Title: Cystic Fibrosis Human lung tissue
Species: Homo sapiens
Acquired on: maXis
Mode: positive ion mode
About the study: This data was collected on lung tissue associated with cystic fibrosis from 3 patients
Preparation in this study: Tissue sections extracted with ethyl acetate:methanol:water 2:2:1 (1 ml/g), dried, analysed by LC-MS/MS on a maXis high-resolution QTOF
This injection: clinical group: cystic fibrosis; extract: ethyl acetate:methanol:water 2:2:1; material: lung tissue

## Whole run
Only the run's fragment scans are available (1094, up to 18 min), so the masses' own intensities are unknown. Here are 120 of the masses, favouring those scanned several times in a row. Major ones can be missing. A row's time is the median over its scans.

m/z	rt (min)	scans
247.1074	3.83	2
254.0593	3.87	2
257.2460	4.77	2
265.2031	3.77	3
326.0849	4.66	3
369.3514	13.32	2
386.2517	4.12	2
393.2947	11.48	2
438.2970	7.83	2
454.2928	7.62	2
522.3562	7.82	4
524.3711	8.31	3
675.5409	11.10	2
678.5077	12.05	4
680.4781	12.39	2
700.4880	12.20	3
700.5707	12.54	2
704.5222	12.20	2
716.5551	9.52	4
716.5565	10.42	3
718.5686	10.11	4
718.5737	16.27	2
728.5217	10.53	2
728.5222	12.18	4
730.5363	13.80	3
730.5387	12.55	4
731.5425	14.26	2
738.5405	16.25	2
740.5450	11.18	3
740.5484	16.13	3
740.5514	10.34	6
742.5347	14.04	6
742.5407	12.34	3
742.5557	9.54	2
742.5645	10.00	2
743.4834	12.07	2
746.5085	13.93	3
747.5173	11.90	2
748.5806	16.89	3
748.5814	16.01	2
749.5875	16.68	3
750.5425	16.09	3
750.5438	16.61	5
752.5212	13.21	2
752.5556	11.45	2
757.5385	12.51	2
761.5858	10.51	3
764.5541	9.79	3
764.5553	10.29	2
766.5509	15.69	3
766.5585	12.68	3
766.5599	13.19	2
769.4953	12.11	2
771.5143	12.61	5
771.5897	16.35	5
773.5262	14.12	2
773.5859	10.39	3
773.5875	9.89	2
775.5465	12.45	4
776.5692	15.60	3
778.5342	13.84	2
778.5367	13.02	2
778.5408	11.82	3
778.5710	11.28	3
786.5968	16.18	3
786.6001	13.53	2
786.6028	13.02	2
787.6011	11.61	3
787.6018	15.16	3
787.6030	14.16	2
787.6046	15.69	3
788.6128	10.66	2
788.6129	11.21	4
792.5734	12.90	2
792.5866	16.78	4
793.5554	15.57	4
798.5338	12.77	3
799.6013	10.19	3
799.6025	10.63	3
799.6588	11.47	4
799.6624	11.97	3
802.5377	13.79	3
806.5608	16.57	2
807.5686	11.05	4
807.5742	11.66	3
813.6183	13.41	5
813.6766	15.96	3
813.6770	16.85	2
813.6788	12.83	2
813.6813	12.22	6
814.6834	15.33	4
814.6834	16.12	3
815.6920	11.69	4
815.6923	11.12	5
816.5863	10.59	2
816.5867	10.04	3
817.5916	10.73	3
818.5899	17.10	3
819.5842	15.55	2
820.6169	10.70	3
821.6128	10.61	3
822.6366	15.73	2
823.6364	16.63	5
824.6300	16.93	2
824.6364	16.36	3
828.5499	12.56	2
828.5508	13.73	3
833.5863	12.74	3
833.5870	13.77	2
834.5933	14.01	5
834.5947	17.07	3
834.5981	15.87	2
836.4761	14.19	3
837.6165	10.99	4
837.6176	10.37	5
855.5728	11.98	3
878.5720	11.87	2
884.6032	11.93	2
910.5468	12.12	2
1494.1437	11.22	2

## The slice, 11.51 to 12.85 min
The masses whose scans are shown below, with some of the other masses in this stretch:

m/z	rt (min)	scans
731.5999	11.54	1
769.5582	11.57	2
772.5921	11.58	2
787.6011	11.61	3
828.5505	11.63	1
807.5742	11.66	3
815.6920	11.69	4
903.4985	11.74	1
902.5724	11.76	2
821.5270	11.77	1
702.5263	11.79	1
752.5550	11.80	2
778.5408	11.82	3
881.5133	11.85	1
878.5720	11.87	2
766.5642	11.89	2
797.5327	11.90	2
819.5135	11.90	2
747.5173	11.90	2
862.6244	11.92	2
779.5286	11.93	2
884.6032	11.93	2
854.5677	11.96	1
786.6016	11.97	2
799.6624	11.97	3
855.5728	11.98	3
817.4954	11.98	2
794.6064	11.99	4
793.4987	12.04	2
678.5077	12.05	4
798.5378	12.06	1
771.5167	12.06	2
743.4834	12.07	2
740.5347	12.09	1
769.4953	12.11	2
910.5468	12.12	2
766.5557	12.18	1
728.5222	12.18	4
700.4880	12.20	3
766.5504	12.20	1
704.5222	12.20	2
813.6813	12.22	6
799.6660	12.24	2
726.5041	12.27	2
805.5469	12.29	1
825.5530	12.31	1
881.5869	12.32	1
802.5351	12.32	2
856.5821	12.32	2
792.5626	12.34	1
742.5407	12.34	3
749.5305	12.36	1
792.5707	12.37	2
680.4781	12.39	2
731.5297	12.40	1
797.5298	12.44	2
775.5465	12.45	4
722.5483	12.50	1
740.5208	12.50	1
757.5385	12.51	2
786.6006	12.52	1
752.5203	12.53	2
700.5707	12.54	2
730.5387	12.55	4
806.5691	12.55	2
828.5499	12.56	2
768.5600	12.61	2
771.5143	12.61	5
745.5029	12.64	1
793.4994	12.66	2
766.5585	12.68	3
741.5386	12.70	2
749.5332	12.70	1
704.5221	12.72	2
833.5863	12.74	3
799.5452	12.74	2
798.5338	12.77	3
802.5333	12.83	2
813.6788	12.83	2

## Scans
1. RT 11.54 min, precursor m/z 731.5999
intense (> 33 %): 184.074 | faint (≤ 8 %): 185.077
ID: Ion formula probably C41H84N2O6P+. Class: Sphingolipids. A better scan would help confirm this.

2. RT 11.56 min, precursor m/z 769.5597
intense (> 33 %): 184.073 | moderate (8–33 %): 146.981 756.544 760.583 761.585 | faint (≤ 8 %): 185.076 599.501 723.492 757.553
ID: A weak lead: SM 36:1;O2, C41H83N2O6P, [M+K]+. Another ion of the same compound would help confirm this.

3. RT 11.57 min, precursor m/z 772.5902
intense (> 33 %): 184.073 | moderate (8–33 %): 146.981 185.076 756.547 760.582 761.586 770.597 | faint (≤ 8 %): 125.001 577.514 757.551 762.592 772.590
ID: Ion formula probably C43H83NO8P+. Class: Glycerophospholipids.
Peaks: m/z 772.590 C43H83NO8P+ precursor | m/z 756.547 C42H79NO8P+ (CH4 lost)

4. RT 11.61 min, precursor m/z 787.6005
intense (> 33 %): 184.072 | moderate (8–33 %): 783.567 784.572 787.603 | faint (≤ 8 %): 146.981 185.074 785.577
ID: Ion formula probably C44H85NO8P+. Class: Glycerophospholipids. The selected precursor is its M+1 isotope peak.

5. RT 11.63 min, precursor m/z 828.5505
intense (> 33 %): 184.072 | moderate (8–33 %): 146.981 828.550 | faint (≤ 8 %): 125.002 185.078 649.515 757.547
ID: Likely the lipid PC 40:9 (C48H78NO8P, [M+H]+).

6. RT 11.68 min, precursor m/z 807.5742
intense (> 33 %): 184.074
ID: Likely the lipid PC 38:6 (C46H80NO8P, [M+H]+). The selected precursor is its M+1 isotope peak.

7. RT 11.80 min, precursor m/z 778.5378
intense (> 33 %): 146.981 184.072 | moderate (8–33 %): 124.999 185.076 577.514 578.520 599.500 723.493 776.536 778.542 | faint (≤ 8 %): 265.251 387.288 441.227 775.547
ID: A weak lead: PC 36:6, C44H76NO8P, [M+H]+. A better scan would help confirm this.
Peaks: m/z 723.493 C41H72O8P+ (C3H5N lost) | m/z 387.288 C25H39O3+ | m/z 265.251 C18H33O+

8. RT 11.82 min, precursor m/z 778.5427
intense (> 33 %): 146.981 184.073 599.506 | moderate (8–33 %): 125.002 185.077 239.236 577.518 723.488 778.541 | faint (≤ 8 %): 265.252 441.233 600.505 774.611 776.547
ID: A weak lead: PC 36:6, C44H76NO8P, [M+H]+. A better scan would help confirm this.
Peaks: m/z 778.541 C44H77NO8P+ precursor | m/z 723.488 C41H72O8P+ (C3H5N lost) | m/z 600.505 C35H71NO4P+ | m/z 599.506 C39H67O4+ | m/z 577.518 C37H69O4+ | m/z 265.252 C18H33O+ | m/z 239.236 C16H31O+

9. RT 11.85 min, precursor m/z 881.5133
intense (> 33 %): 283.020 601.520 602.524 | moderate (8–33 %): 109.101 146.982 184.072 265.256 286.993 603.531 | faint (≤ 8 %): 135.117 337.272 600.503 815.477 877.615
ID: Ion formula probably C45H79NaO13P+.
Peaks: m/z 135.117 C10H15+ | m/z 109.101 C8H13+

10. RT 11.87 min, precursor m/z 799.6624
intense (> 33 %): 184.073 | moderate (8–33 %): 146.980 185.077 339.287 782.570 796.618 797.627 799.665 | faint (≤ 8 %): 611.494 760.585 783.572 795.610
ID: Likely the lipid SM 41:2;O2 (C46H91N2O6P, [M+H]+). A better scan would help confirm this.
Peaks: m/z 799.665 C46H92N2O6P+ precursor | m/z 339.287 C21H39O3+

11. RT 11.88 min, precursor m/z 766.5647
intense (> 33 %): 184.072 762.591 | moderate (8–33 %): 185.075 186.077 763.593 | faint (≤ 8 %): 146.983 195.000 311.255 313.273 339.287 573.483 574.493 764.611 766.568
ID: Ion formula probably C40H81NO10P+. A better scan would help confirm this.
Peaks: m/z 574.493 C33H69NO4P+ | m/z 339.287 C21H39O3+ | m/z 313.273 C19H37O3+

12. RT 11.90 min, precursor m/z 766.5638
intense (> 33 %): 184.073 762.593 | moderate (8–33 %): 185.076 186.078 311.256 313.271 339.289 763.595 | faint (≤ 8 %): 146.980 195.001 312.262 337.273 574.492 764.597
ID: C40H81NO10P+; most likely C40H80NO10P as [M+H]+. No structure assigned. Class: Glycerophospholipids. A better scan would help confirm this.
Peaks: m/z 574.492 C33H69NO4P+ | m/z 339.289 C21H39O3+ | m/z 337.273 C21H37O3+ | m/z 313.271 C19H37O3+ | m/z 311.256 C19H35O3+

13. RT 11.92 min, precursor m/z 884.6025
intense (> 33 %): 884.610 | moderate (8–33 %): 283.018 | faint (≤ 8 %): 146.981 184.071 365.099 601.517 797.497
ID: Likely the lipid Hex2Cer 34:1;O2 (C46H87NO13, [M+Na]+). A better scan would help confirm this.
Peaks: m/z 884.610 C46H87NNaO13+ precursor | m/z 797.497 C41H74NaO13+ (C5H13N lost)

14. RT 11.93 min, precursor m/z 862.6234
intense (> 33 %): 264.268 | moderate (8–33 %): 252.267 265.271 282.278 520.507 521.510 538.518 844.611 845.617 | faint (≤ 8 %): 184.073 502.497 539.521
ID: Appears at about the same time as scan 13, and together they fit one molecule, C46H87NO13, as [M+Na]+ there and [M+H]+ here. Hex2Cer 18:1;O2/16:0, C46H87NO13, [M+H]+ (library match). (dihexosylceramide).
Peaks: m/z 538.518 C34H68NO3+ | m/z 520.507 C34H66NO2+ | m/z 502.497 C34H64NO+ | m/z 282.278 C18H36NO+ | m/z 264.268 C18H34N+ | m/z 252.267 C17H34N+

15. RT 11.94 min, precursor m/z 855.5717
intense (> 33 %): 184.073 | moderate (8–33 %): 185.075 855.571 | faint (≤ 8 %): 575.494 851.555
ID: Likely the lipid PC 42:10 (C50H80NO8P, [M+H]+). The selected precursor is its M+1 isotope peak.

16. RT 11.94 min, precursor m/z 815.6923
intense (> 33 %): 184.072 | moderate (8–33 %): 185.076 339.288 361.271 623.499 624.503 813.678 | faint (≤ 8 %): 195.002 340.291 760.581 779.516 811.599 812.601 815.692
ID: C47H96N2O6P+; most likely C47H95N2O6P as [M+H]+. No structure assigned. A better scan would help confirm this.
Peaks: m/z 815.692 C47H96N2O6P+ precursor | m/z 339.288 C21H39O3+

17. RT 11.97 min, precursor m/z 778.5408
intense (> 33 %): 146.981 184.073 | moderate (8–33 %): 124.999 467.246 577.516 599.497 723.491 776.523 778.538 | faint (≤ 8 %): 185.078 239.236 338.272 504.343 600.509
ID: A weak lead: PC 36:6, C44H76NO8P, [M+H]+. A better scan would help confirm this.
Peaks: m/z 778.538 C44H77NO8P+ precursor | m/z 723.491 C41H72O8P+ (C3H5N lost) | m/z 577.516 C37H69O4+ | m/z 504.343 C26H51NO6P+ | m/z 239.236 C16H31O+

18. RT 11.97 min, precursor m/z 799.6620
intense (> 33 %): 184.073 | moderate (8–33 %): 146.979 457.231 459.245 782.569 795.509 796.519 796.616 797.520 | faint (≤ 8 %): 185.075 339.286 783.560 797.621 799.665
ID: Likely the lipid SM 41:2;O2 (C46H91N2O6P, [M+H]+). A better scan would help confirm this.
Peaks: m/z 799.665 C46H92N2O6P+ precursor | m/z 339.286 C21H39O3+

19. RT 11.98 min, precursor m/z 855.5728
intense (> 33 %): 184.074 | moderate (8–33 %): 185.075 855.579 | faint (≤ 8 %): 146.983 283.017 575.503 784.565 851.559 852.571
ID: Likely the lipid PC 42:10 (C50H80NO8P, [M+H]+). The selected precursor is its M+1 isotope peak.

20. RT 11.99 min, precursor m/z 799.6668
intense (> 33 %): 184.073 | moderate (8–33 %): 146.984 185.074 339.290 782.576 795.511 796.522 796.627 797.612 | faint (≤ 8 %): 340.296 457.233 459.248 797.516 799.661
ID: Likely the lipid SM 41:2;O2 (C46H91N2O6P, [M+H]+).

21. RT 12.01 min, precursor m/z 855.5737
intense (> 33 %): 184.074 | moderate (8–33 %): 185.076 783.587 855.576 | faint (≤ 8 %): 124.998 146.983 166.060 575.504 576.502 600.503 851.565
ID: Likely the lipid PC 42:10 (C50H80NO8P, [M+H]+). The selected precursor is its M+1 isotope peak.

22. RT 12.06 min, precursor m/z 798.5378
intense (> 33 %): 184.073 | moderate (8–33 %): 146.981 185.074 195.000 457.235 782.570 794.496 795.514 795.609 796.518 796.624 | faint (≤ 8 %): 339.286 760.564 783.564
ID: Likely the lipid PC 34:1 (C42H82NO8P, [M+K]+). Another ion of the same compound would help confirm this.
Peaks: m/z 339.286 C21H39O3+

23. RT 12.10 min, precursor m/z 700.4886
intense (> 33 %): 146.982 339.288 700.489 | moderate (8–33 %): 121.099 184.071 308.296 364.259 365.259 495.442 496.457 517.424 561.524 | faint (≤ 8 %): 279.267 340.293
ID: C38H71NO8P+; most likely C38H70NO8P as [M+H]+. No structure assigned. Class: Glycerophospholipids. A better scan would help confirm this.
Peaks: m/z 700.489 C38H71NO8P+ precursor | m/z 561.524 C37H69O3+ | m/z 517.424 C33H57O4+ | m/z 495.442 C31H59O4+ | m/z 364.259 C18H39NO4P+ | m/z 339.288 C21H39O3+ | m/z 308.296 C20H38NO+ | m/z 279.267 C19H35O+

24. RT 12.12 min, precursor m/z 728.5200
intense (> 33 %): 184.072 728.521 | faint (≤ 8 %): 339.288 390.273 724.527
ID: C40H75NO8P+; most likely C40H74NO8P as [M+H]+. No structure assigned. Class: Glycerophospholipids.
Peaks: m/z 390.273 C20H41NO4P+ | m/z 339.288 C21H39O3+

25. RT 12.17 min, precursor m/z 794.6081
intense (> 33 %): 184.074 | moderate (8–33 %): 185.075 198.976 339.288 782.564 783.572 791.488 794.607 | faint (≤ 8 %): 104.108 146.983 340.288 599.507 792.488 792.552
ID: C46H85NO7P+; most likely C46H84NO7P as [M+H]+. No structure assigned. Class: Glycerophospholipids.
Peaks: m/z 794.607 C46H85NO7P+ precursor | m/z 599.507 C39H67O4+ | m/z 339.288 C21H39O3+ | m/z 104.108 C5H14NO+

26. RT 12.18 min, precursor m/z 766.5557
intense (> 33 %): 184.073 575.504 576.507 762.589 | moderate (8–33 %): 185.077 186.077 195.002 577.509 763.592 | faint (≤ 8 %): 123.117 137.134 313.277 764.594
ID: Ion formula probably C40H81NO10P+. Class: Glycerophospholipids. A better scan would help confirm this.
Peaks: m/z 575.504 C37H67O4+ | m/z 123.117 C9H15+

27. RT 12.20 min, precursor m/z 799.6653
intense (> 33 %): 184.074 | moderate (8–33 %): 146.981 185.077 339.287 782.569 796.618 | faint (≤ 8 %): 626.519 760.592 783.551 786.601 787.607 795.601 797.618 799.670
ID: Likely the lipid SM 41:2;O2 (C46H91N2O6P, [M+H]+). A better scan would help confirm this.
Peaks: m/z 799.670 C46H92N2O6P+ precursor | m/z 339.287 C21H39O3+

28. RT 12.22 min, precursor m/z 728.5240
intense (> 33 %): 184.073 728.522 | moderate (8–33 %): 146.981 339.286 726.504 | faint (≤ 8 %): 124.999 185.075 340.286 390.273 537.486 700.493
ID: C40H75NO8P+; most likely C40H74NO8P as [M+H]+. No structure assigned. Class: Glycerophospholipids.
Peaks: m/z 728.522 C40H75NO8P+ precursor | m/z 700.493 C38H71NO8P+ (C2H4 lost) | m/z 537.486 C34H65O4+ | m/z 390.273 C20H41NO4P+ | m/z 339.286 C21H39O3+

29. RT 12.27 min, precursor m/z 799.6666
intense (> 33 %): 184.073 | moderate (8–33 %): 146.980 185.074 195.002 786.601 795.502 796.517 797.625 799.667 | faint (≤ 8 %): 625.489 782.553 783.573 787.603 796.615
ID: Likely the lipid SM 41:2;O2 (C46H91N2O6P, [M+H]+).
Peaks: m/z 799.667 C46H92N2O6P+ precursor | m/z 625.489 C37H70O5P+

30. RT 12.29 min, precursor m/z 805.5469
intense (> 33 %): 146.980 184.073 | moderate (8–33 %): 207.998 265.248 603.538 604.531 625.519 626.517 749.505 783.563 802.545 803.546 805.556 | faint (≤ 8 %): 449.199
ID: Unknown.

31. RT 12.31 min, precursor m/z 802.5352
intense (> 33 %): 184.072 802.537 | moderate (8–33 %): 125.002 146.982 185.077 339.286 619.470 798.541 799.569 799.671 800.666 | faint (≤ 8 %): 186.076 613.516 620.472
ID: Ion formula probably C46H77NO8P+. Class: Glycerophospholipids.
Peaks: m/z 802.537 C46H77NO8P+ precursor | m/z 339.286 C21H39O3+

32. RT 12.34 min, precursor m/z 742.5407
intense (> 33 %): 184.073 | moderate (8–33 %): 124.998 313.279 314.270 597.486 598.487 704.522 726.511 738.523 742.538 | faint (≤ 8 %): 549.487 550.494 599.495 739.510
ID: Ion formula probably C41H77NO8P+.
Peaks: m/z 742.538 C41H77NO8P+ precursor | m/z 726.511 C40H73NO8P+ (CH4 lost) | m/z 704.522 C38H75NO8P+ (C3H2 lost) | m/z 549.487 C35H65O4+ | m/z 314.270 C18H36NO3+

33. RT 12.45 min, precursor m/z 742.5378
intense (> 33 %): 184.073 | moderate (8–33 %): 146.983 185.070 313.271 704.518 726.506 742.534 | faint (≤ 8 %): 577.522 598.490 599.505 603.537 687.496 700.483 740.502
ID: C41H77NO8P+; most likely C41H76NO8P as [M+H]+. No structure assigned.
Peaks: m/z 742.534 C41H77NO8P+ precursor | m/z 726.506 C40H73NO8P+ (CH4 lost) | m/z 704.518 C38H75NO8P+ (C3H2 lost) | m/z 687.496 C38H72O8P+ (C3H5N lost) | m/z 603.537 C39H71O4+ | m/z 599.505 C39H67O4+ | m/z 598.490 C35H69NO4P+ | m/z 577.522 C37H69O4+ | m/z 313.271 C19H37O3+

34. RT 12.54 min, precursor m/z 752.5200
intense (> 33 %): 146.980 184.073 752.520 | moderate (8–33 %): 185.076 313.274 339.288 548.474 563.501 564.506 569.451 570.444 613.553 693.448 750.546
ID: Ion formula probably C40H76NNaO8P+. Class: Glycerophospholipids.
Peaks: m/z 752.520 C40H76NNaO8P+ precursor | m/z 693.448 C37H67NaO8P+ (C3H9N lost) | m/z 613.553 C39H74NaO3+ | m/z 313.274 C19H37O3+

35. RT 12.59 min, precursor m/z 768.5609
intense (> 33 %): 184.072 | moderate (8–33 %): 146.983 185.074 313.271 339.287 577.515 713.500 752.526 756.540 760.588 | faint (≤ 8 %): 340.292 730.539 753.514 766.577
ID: Ion formula probably C43H79NO8P+.
Peaks: m/z 752.526 C42H75NO8P+ (CH4 lost) | m/z 730.539 C40H77NO8P+ (C3H2 lost) | m/z 339.287 C21H39O3+ | m/z 313.271 C19H37O3+

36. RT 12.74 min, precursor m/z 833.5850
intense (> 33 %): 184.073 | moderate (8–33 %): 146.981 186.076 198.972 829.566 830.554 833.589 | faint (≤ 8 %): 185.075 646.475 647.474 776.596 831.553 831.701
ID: A weak lead: PC 40:7, C48H82NO8P, [M+H]+. The selected precursor is its M+1 isotope peak.

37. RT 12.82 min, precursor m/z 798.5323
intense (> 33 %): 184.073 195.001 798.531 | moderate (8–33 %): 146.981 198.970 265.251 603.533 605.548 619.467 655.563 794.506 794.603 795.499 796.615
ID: Unknown.

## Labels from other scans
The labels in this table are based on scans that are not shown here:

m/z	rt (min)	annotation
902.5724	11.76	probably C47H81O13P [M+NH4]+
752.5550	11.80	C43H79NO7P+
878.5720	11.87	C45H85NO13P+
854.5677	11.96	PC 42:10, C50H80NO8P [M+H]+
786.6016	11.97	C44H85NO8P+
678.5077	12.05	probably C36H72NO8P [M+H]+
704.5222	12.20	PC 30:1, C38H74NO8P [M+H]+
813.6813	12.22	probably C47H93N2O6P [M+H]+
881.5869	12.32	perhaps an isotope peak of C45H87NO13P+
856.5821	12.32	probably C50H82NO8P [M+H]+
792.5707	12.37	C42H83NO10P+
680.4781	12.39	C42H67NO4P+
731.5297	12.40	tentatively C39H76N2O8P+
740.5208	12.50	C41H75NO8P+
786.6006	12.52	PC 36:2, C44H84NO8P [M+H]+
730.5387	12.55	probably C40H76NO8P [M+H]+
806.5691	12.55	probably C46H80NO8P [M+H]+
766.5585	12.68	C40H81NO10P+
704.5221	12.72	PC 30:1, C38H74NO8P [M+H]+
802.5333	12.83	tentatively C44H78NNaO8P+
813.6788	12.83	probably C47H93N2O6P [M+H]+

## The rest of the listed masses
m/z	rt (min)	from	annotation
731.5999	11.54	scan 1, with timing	probably [M+H]+ of the molecule that gives 769.5582 (tentatively SM 36:1;O2)
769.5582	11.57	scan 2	tentatively SM 36:1;O2, C41H83N2O6P [M+K]+
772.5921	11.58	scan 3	tentatively C43H83NO8P+
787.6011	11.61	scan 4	perhaps an isotope peak of C44H85NO8P+
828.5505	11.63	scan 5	likely PC 40:9, C48H78NO8P [M+H]+
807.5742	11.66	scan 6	perhaps an isotope peak of C46H81NO8P+
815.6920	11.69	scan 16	probably C47H95N2O6P [M+H]+
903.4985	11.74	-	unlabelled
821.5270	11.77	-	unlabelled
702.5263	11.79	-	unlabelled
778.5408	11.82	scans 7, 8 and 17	tentatively PC 36:6, C44H76NO8P [M+H]+
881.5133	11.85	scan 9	tentatively C45H79NaO13P+
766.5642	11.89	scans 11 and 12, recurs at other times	probably C40H80NO10P [M+H]+ (perhaps background, or a peak's tail)
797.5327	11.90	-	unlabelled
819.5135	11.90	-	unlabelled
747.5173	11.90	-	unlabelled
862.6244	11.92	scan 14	putatively Hex2Cer 18:1;O2/16:0, C46H87NO13 [M+H]+
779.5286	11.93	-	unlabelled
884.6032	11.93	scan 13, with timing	probably [M+Na]+ of the molecule that gives 862.6244 (putatively Hex2Cer 18:1;O2/16:0)
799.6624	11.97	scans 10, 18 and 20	likely SM 41:2;O2, C46H91N2O6P [M+H]+
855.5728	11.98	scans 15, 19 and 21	perhaps an isotope peak of C50H81NO8P+
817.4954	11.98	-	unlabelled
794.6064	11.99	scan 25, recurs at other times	probably C46H84NO7P [M+H]+ (perhaps background, or a peak's tail)
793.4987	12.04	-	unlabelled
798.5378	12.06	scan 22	likely PC 34:1, C42H82NO8P [M+K]+
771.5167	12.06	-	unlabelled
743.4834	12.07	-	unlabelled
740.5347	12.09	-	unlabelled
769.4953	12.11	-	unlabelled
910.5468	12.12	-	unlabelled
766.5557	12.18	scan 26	tentatively C40H81NO10P+
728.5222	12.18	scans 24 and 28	probably C40H74NO8P [M+H]+
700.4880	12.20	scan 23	probably C38H70NO8P [M+H]+
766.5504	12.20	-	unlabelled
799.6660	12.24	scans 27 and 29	likely SM 41:2;O2, C46H91N2O6P [M+H]+
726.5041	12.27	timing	probably [M+Na]+ of the molecule that gives 704.5222 (PC 30:1)
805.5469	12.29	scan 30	unlabelled
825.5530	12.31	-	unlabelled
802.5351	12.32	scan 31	tentatively C46H77NO8P+
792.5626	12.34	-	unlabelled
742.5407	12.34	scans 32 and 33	probably C41H76NO8P [M+H]+
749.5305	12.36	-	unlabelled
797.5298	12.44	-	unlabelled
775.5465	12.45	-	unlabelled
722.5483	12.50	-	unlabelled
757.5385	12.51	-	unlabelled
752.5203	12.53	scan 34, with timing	probably [M+Na]+ of the molecule that gives 730.5387 (C40H76NO8P)
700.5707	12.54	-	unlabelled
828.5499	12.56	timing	probably [M+Na]+ of the molecule that gives 806.5691 (C46H80NO8P)
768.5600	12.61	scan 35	tentatively C43H79NO8P+
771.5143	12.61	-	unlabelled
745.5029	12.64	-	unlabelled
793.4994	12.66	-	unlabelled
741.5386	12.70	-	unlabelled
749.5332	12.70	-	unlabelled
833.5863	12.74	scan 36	perhaps an isotope peak of C48H83NO8P+
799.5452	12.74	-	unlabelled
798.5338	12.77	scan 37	unlabelled

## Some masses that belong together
- At 11.57 min, 2 masses probably come from one molecule, tentatively SM 36:1;O2 (C41H83N2O6P): 769.5582 [M+K]+ and 731.5999 [M+H]+.
- At 11.92 min, 2 masses probably come from one molecule, putatively Hex2Cer 18:1;O2/16:0 (C46H87NO13): 862.6244 [M+H]+ and 884.6032 [M+Na]+.
- At 12.20 min, 2 masses probably come from one molecule, PC 30:1 (C38H74NO8P): 704.5222 [M+H]+ and 726.5041 [M+Na]+.
- At 12.55 min, 2 masses probably come from one molecule, C40H76NO8P: 730.5387 [M+H]+ and 752.5203 [M+Na]+.
- At 12.55 min, 2 masses probably come from one molecule, C46H80NO8P: 806.5691 [M+H]+ and 828.5499 [M+Na]+.